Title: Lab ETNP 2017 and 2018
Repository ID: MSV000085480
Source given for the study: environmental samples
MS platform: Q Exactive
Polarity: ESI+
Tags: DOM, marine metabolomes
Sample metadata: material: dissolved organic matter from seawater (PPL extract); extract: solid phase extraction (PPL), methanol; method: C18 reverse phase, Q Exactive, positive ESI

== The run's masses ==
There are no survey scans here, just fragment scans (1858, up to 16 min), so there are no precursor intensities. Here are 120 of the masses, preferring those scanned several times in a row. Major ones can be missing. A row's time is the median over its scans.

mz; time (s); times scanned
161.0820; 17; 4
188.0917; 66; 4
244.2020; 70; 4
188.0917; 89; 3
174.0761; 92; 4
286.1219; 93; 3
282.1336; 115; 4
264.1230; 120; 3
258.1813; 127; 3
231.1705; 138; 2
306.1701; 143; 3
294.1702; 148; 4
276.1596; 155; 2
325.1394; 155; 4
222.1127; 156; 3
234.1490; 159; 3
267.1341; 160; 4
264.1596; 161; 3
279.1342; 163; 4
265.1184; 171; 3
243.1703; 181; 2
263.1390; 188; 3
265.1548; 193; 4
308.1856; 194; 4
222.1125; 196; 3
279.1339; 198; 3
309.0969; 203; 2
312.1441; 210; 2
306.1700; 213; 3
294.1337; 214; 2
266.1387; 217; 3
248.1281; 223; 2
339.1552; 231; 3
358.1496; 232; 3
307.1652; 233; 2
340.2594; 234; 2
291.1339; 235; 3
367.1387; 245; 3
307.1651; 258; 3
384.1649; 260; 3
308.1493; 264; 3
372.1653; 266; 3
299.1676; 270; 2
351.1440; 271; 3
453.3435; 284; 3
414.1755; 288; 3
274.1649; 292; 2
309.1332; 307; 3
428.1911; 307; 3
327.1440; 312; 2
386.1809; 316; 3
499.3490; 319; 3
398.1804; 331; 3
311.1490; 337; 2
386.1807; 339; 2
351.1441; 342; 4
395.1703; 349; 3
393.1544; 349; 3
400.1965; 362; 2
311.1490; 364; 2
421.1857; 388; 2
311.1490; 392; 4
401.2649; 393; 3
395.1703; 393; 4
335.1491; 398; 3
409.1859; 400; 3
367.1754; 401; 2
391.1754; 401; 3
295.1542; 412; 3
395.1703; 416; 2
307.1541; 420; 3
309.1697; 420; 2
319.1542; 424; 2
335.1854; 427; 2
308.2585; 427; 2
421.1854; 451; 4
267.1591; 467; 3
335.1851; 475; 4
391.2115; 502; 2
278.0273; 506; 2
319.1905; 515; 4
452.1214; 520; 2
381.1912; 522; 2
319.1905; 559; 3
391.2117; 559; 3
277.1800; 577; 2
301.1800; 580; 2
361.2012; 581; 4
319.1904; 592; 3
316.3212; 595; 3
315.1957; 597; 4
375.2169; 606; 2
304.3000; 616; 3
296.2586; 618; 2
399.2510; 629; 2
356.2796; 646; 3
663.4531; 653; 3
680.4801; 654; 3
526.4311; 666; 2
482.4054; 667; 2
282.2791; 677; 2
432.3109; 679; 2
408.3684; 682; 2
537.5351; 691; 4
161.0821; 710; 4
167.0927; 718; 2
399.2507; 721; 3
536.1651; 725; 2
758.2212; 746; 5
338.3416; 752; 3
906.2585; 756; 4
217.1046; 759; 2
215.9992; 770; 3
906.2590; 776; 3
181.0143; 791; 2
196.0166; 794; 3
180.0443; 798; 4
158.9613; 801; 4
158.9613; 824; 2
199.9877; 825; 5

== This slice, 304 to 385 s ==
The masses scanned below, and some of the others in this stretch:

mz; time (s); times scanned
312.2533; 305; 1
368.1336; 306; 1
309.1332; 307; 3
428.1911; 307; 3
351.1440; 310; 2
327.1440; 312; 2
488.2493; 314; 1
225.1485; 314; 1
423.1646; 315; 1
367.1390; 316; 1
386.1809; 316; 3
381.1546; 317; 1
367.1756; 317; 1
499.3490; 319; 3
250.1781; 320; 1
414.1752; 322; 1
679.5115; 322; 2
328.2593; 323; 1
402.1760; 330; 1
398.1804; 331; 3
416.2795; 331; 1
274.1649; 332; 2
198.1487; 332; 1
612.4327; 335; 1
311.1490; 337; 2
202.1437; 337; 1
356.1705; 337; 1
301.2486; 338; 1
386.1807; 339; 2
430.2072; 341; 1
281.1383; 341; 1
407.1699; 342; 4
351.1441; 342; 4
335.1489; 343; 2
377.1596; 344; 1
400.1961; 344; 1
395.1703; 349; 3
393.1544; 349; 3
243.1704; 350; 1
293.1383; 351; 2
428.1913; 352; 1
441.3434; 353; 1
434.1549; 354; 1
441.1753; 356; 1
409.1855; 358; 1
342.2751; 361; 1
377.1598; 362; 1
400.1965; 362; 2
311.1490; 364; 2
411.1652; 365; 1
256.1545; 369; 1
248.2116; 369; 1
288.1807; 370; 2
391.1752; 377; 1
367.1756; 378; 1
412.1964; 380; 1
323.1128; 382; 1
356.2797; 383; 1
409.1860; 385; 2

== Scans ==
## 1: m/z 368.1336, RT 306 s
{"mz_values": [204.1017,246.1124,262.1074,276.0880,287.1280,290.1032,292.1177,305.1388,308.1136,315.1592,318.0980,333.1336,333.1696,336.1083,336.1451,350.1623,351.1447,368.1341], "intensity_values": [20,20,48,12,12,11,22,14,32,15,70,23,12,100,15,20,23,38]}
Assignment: C17H22NO8+; most likely C17H21NO8 as [M+H]+. No structure assigned.
Assigned peaks:
368.1341 C17H22NO8+ (precursor)
336.1083 C16H18NO7+
318.0980 C16H16NO6+
308.1136 C15H18NO6+
292.1177 C15H18NO5+
290.1032 C15H16NO5+
262.1074 C14H16NO4+
246.1124 C14H16NO3+
204.1017 C12H14NO2+

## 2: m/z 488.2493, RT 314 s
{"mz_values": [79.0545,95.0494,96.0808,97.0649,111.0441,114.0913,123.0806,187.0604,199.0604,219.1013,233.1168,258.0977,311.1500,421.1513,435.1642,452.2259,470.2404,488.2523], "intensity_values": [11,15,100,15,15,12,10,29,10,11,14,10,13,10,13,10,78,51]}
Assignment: By mass alone: 123.0806 C8H11O+, 114.0913 C6H12NO+, 111.0441 C6H7O2+, 97.0649 C6H9O+, 96.0808 C6H10N+, 95.0494 C6H7O+, 79.0545 C6H7+.

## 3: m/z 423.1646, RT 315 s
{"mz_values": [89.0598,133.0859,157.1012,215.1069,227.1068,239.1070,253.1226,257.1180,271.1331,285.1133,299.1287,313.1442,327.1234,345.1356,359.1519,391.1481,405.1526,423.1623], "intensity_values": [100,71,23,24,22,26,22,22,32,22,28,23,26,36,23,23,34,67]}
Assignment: By mass alone: 157.1012 C12H13+, 133.0859 C6H13O3+, 89.0598 C4H9O2+.

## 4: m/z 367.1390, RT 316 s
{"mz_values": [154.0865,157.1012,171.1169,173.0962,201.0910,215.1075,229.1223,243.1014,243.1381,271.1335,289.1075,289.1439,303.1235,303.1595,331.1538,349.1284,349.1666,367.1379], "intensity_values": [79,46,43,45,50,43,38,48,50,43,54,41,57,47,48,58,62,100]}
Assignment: Best ion formula, uncertain: C18H23O8+.
Assigned peaks:
367.1379 C18H23O8+ (precursor)
349.1284 C18H21O7+
303.1235 C17H19O5+
289.1439 C17H21O4+
289.1075 C16H17O5+
271.1335 C17H19O3+
243.1381 C16H19O2+
243.1014 C15H15O3+
229.1223 C15H17O2+
215.1075 C14H15O2+
201.0910 C13H13O2+
173.0962 C12H13O+
171.1169 C13H15+
157.1012 C12H13+

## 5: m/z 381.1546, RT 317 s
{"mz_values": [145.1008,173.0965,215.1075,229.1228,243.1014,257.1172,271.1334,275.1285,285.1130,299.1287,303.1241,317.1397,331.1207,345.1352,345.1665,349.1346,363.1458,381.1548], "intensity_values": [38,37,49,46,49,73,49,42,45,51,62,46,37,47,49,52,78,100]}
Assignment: C19H25O8+; most likely C19H24O8 as [M+H]+. No structure assigned.
Assigned peaks:
381.1548 C19H25O8+ (precursor)
299.1287 C18H19O4+
285.1130 C17H17O4+
275.1285 C16H19O4+
271.1334 C17H19O3+
257.1172 C16H17O3+
243.1014 C15H15O3+
229.1228 C15H17O2+
215.1075 C14H15O2+
173.0965 C12H13O+
145.1008 C11H13+

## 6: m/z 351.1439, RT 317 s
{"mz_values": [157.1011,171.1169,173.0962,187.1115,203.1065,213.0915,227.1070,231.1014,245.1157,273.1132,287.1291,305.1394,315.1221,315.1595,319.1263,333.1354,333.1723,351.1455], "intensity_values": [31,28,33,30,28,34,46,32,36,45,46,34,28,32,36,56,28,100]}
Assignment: C18H23O7+; most likely C18H22O7 as [M+H]+. No structure assigned.
Assigned peaks:
351.1455 C18H23O7+ (precursor)
315.1221 C18H19O5+
305.1394 C17H21O5+
273.1132 C16H17O4+
231.1014 C14H15O3+
227.1070 C15H15O2+
213.0915 C14H13O2+
203.1065 C13H15O2+
187.1115 C13H15O+
173.0962 C12H13O+
171.1169 C13H15+
157.1011 C12H13+

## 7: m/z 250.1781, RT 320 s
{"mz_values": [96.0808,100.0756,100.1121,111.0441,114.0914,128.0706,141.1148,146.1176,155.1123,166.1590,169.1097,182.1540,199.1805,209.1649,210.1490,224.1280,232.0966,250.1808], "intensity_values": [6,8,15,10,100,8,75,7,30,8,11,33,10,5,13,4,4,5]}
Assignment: Best ion formula, uncertain: C15H24NO2+.
Assigned peaks:
250.1808 C15H24NO2+ (precursor)
210.1490 C12H20NO2+
182.1540 C11H20NO+
166.1590 C11H20N+
146.1176 C7H16NO2+
128.0706 C6H10NO2+
114.0914 C6H12NO+
111.0441 C6H7O2+
100.1121 C6H14N+
100.0756 C5H10NO+
96.0808 C6H10N+

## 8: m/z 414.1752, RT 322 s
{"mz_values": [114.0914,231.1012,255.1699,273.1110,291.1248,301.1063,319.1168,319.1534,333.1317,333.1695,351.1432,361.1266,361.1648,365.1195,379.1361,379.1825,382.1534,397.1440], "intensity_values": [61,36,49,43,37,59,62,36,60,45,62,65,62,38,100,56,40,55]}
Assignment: The ion is C19H28NO9+.

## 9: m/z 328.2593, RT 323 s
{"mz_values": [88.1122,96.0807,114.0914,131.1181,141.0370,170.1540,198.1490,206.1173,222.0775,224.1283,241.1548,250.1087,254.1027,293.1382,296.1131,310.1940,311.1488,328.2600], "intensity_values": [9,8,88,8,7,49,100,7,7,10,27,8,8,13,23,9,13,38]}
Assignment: C17H34N3O3+; most likely C17H33N3O3 as [M+H]+. No structure assigned.
Assigned peaks:
328.2600 C17H34N3O3+ (precursor)
241.1548 C12H21N2O3+
198.1490 C11H20NO2+
170.1540 C10H20NO+
131.1181 C6H15N2O+
114.0914 C6H12NO+
96.0807 C6H10N+
88.1122 C5H14N+

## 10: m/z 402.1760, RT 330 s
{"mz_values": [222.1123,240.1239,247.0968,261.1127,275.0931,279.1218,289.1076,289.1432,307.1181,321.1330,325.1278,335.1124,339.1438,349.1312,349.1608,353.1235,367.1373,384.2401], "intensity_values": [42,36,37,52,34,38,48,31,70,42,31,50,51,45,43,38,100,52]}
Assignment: The ion is C18H28NO9+.
Assigned peaks:
353.1235 C17H21O8+
339.1438 C17H23O7+
335.1124 C17H19O7+
325.1278 C16H21O7+
321.1330 C17H21O6+
307.1181 C16H19O6+
289.1432 C17H21O4+
289.1076 C16H17O5+
261.1127 C15H17O4+
240.1239 C12H18NO4+
222.1123 C12H16NO3+

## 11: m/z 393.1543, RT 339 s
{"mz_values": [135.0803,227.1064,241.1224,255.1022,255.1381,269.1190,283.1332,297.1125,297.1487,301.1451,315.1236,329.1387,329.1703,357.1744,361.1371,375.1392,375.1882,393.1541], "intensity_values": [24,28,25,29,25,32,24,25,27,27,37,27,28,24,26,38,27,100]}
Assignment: C20H25O8+; most likely C20H24O8 as [M+H]+. No structure assigned.
Assigned peaks:
393.1541 C20H25O8+ (precursor)
329.1387 C19H21O5+
315.1236 C18H19O5+
297.1487 C19H21O3+
297.1125 C18H17O4+
283.1332 C18H19O3+
255.1381 C17H19O2+
255.1022 C16H15O3+
241.1224 C16H17O2+
227.1064 C15H15O2+
135.0803 C9H11O+

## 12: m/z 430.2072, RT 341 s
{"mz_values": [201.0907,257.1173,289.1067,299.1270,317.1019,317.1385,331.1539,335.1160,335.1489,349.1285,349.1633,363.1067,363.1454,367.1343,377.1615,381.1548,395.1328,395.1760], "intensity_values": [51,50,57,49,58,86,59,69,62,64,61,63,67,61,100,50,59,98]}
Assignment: C20H32NO9+; most likely C20H28O9 as [M+NH4]+. No structure assigned.
Assigned peaks:
381.1548 C19H25O8+
349.1285 C18H21O7+
335.1489 C18H23O6+
331.1539 C19H23O5+
317.1385 C18H21O5+
317.1019 C17H17O6+
299.1270 C18H19O4+
201.0907 C13H13O2+

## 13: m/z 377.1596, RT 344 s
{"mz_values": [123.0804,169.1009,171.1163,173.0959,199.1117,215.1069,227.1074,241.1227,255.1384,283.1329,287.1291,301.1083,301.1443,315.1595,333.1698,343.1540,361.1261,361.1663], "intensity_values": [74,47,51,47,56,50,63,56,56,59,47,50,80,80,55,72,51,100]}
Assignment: C20H25O7+; most likely C20H24O7 as [M+H]+. No structure assigned.
Assigned peaks:
333.1698 C19H25O5+
315.1595 C19H23O4+
301.1443 C18H21O4+
283.1329 C18H19O3+
255.1384 C17H19O2+
241.1227 C16H17O2+
227.1074 C15H15O2+
215.1069 C14H15O2+
199.1117 C14H15O+
173.0959 C12H13O+
171.1163 C13H15+
169.1009 C13H13+
123.0804 C8H11O+

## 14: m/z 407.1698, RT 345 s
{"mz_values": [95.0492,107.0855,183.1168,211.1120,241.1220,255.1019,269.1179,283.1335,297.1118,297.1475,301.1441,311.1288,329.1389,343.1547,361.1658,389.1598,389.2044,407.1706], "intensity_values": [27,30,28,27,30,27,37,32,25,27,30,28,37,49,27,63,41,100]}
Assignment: C21H27O8+; most likely C21H26O8 as [M+H]+. No structure assigned.
Assigned peaks:
407.1706 C21H27O8+ (precursor)
389.1598 C21H25O7+
361.1658 C20H25O6+
343.1547 C20H23O5+
329.1389 C19H21O5+
311.1288 C19H19O4+
301.1441 C18H21O4+
297.1118 C18H17O4+
283.1335 C18H19O3+
269.1179 C17H17O3+
255.1019 C16H15O3+
241.1220 C16H17O2+
211.1120 C15H15O+
183.1168 C14H15+
107.0855 C8H11+
95.0492 C6H7O+

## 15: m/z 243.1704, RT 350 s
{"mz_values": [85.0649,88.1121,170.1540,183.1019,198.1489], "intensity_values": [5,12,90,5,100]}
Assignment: C12H23N2O3+; most likely C12H22N2O3 as [M+H]+. No structure assigned.
Assigned peaks:
198.1489 C11H20NO2+
183.1019 C10H15O3+
170.1540 C10H20NO+
88.1121 C5H14N+
85.0649 C5H9O+

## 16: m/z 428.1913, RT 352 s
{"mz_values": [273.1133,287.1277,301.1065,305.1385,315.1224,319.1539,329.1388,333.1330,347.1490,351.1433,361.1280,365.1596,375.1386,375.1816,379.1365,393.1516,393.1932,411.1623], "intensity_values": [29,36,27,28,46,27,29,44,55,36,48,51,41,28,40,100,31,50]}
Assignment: C20H30NO9+; most likely C20H26O9 as [M+NH4]+. No structure assigned.
Assigned peaks:
365.1596 C19H25O7+
361.1280 C19H21O7+
351.1433 C18H23O7+
347.1490 C19H23O6+
333.1330 C18H21O6+
329.1388 C19H21O5+
319.1539 C18H23O5+
315.1224 C18H19O5+
305.1385 C17H21O5+
301.1065 C17H17O5+
287.1277 C17H19O4+

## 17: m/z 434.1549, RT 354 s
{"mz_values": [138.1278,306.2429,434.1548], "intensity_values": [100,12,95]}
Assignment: By mass alone: 138.1278 C9H16N+. Tentative formulas, best first: C20H24N3O8+, score 0.13.

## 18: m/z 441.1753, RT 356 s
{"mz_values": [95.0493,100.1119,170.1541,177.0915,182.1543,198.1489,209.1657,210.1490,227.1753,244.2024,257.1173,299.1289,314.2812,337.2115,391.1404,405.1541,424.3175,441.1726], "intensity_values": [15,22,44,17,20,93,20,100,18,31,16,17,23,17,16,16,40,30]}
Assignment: Best ion formula, uncertain: C21H29O10+. Another ion of the same compound would help confirm this. Much of the strong signal is not assigned to this ion.

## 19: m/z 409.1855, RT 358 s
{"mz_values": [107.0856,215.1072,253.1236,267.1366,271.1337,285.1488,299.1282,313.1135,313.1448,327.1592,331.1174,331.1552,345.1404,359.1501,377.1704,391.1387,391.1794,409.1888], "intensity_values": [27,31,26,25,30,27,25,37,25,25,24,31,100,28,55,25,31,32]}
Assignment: C21H29O8+; most likely C21H28O8 as [M+H]+. No structure assigned.
Assigned peaks:
409.1888 C21H29O8+ (precursor)
359.1501 C20H23O6+
331.1552 C19H23O5+
331.1174 C18H19O6+
327.1592 C20H23O4+
299.1282 C18H19O4+
285.1488 C18H21O3+
271.1337 C17H19O3+
215.1072 C14H15O2+
107.0856 C8H11+

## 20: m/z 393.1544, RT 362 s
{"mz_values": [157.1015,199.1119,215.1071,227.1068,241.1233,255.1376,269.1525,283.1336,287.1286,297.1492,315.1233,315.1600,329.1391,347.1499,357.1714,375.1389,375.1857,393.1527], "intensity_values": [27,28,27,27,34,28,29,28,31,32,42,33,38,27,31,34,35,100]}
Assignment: Appears at about the same time as scan 16, and together they fit one molecule, C20H26O9, as [M+NH4]+ there and [M+H-H2O]+ here. The ion is then C20H25O8+.
Assigned peaks:
393.1527 C20H25O8+ (precursor)
347.1499 C19H23O6+
329.1391 C19H21O5+
315.1600 C19H23O4+
315.1233 C18H19O5+
297.1492 C19H21O3+
287.1286 C17H19O4+
283.1336 C18H19O3+
255.1376 C17H19O2+
241.1233 C16H17O2+
227.1068 C15H15O2+
215.1071 C14H15O2+
199.1119 C14H15O+
157.1015 C12H13+

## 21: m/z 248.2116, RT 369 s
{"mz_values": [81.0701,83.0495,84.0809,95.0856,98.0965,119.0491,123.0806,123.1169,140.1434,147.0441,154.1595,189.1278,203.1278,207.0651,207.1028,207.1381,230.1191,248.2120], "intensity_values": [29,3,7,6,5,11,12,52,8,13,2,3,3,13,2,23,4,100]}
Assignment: C15H26N3+; most likely C15H25N3 as [M+H]+. No structure assigned.
Assigned peaks:
248.2120 C15H26N3+ (precursor)
154.1595 C10H20N+
140.1434 C9H18N+
123.1169 C9H15+
98.0965 C6H12N+
95.0856 C7H11+
84.0809 C5H10N+
81.0701 C6H9+

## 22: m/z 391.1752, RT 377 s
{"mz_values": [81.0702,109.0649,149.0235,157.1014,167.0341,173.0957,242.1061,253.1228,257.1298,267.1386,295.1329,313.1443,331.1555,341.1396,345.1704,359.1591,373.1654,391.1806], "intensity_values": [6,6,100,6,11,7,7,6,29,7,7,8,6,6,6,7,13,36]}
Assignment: [M+H]+ of C21H26O7; best candidate, uncertain: Salvinorin B, COC(=O)C1CC(O)C(=O)C2C1(C)CCC1C(=O)OC(c3ccoc3)CC12C.
Ranked candidates for C21H26O7 [M+H]+:
Salvinorin B, COC(=O)C1CC(O)C(=O)C2C1(C)CCC1C(=O)OC(c3ccoc3)CC12C: 67%
none of these: 33%
Assigned peaks:
373.1654 C21H25O6+
345.1704 C20H25O5+
341.1396 C20H21O5+
313.1443 C19H21O4+
295.1329 C19H19O3+
267.1386 C18H19O2+
253.1228 C17H17O2+
173.0957 C12H13O+
167.0341 C8H7O4+
157.1014 C12H13+
149.0235 C8H5O3+
109.0649 C7H9O+
81.0702 C6H9+

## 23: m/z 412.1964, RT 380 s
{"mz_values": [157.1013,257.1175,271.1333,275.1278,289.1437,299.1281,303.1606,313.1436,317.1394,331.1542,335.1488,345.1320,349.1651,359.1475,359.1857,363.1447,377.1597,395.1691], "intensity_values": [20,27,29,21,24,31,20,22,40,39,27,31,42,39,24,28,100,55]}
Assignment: Best ion formula, uncertain: C20H30NO8+. Another ion of the same compound would help confirm this.
Assigned peaks:
395.1691 C20H27O8+
377.1597 C20H25O7+
363.1447 C19H23O7+
349.1651 C19H25O6+
335.1488 C18H23O6+
331.1542 C19H23O5+
317.1394 C18H21O5+
313.1436 C19H21O4+
299.1281 C18H19O4+
289.1437 C17H21O4+
275.1278 C16H19O4+
271.1333 C17H19O3+
157.1013 C12H13+

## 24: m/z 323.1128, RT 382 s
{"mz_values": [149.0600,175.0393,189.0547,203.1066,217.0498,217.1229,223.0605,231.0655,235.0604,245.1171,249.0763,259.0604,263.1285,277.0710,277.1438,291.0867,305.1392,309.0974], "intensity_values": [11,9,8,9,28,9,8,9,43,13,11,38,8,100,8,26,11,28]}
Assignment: C16H19O7+; most likely C16H18O7 as [M+H]+. No structure assigned.
Assigned peaks:
309.0974 C15H17O7+
291.0867 C15H15O6+
277.0710 C14H13O6+
259.0604 C14H11O5+
249.0763 C13H13O5+
245.1171 C15H17O3+
235.0604 C12H11O5+
231.0655 C13H11O4+
223.0605 C11H11O5+
217.1229 C14H17O2+
217.0498 C12H9O4+
203.1066 C13H15O2+
189.0547 C11H9O3+
175.0393 C10H7O3+
149.0600 C9H9O2+

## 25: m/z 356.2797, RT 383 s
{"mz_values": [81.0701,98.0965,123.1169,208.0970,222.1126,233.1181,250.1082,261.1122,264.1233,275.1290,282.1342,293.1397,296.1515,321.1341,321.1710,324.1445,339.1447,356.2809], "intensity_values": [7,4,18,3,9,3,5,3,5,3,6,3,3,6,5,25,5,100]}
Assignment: Best ion formula, uncertain: C20H38NO4+.

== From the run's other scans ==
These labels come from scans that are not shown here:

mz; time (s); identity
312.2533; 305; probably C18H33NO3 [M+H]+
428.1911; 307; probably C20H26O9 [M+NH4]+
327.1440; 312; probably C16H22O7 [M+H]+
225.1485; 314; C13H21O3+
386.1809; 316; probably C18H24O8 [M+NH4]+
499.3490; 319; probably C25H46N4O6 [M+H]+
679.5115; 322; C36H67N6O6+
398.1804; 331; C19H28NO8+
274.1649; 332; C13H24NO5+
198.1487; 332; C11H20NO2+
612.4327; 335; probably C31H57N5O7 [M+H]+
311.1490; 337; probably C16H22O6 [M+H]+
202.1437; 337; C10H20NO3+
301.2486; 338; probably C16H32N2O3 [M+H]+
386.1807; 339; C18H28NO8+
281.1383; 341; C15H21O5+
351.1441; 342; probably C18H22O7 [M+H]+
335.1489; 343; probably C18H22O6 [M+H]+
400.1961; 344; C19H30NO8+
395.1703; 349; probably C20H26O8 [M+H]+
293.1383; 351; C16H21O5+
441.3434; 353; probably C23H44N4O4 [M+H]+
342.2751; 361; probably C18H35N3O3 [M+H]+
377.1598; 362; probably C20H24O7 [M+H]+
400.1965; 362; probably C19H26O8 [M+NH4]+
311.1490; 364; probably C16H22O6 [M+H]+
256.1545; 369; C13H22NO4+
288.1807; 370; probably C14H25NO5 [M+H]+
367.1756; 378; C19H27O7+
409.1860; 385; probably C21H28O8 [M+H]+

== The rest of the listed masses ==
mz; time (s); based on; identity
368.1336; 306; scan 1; probably C17H21NO8 [M+H]+
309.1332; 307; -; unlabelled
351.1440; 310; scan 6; probably C18H22O7 [M+H]+
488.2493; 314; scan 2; unlabelled
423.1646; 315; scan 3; unlabelled
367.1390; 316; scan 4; tentatively C18H23O8+
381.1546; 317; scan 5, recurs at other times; probably C19H24O8 [M+H]+ (perhaps background, or a peak's tail)
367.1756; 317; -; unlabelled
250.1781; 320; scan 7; tentatively C15H24NO2+
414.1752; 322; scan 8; probably C19H28NO9+
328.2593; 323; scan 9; probably C17H33N3O3 [M+H]+
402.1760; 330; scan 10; C18H28NO9+
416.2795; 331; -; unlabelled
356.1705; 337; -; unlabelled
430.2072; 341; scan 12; probably C20H28O9 [M+NH4]+
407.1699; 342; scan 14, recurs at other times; probably C21H26O8 [M+H]+ (perhaps background, or a peak's tail)
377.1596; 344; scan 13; probably C20H24O7 [M+H]+
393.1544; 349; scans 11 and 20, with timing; probably [M+H-H2O]+ of the molecule that gives 428.1913 (C20H26O9)
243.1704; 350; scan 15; probably C12H22N2O3 [M+H]+
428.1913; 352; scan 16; probably C20H26O9 [M+NH4]+
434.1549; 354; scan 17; unlabelled
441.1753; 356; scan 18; tentatively C21H29O10+ (the spectrum may be mixed)
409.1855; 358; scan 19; probably C21H28O8 [M+H]+
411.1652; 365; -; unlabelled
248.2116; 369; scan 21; probably C15H25N3 [M+H]+
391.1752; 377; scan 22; tentatively Salvinorin B, C21H26O7 [M+H]+
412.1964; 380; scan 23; tentatively C20H30NO8+
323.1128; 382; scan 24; probably C16H18O7 [M+H]+
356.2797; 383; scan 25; tentatively C20H38NO4+

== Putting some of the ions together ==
- At 352 s, 2 masses probably come from one molecule, C20H26O9: 428.1913 [M+NH4]+ and 393.1544 [M+H-H2O]+.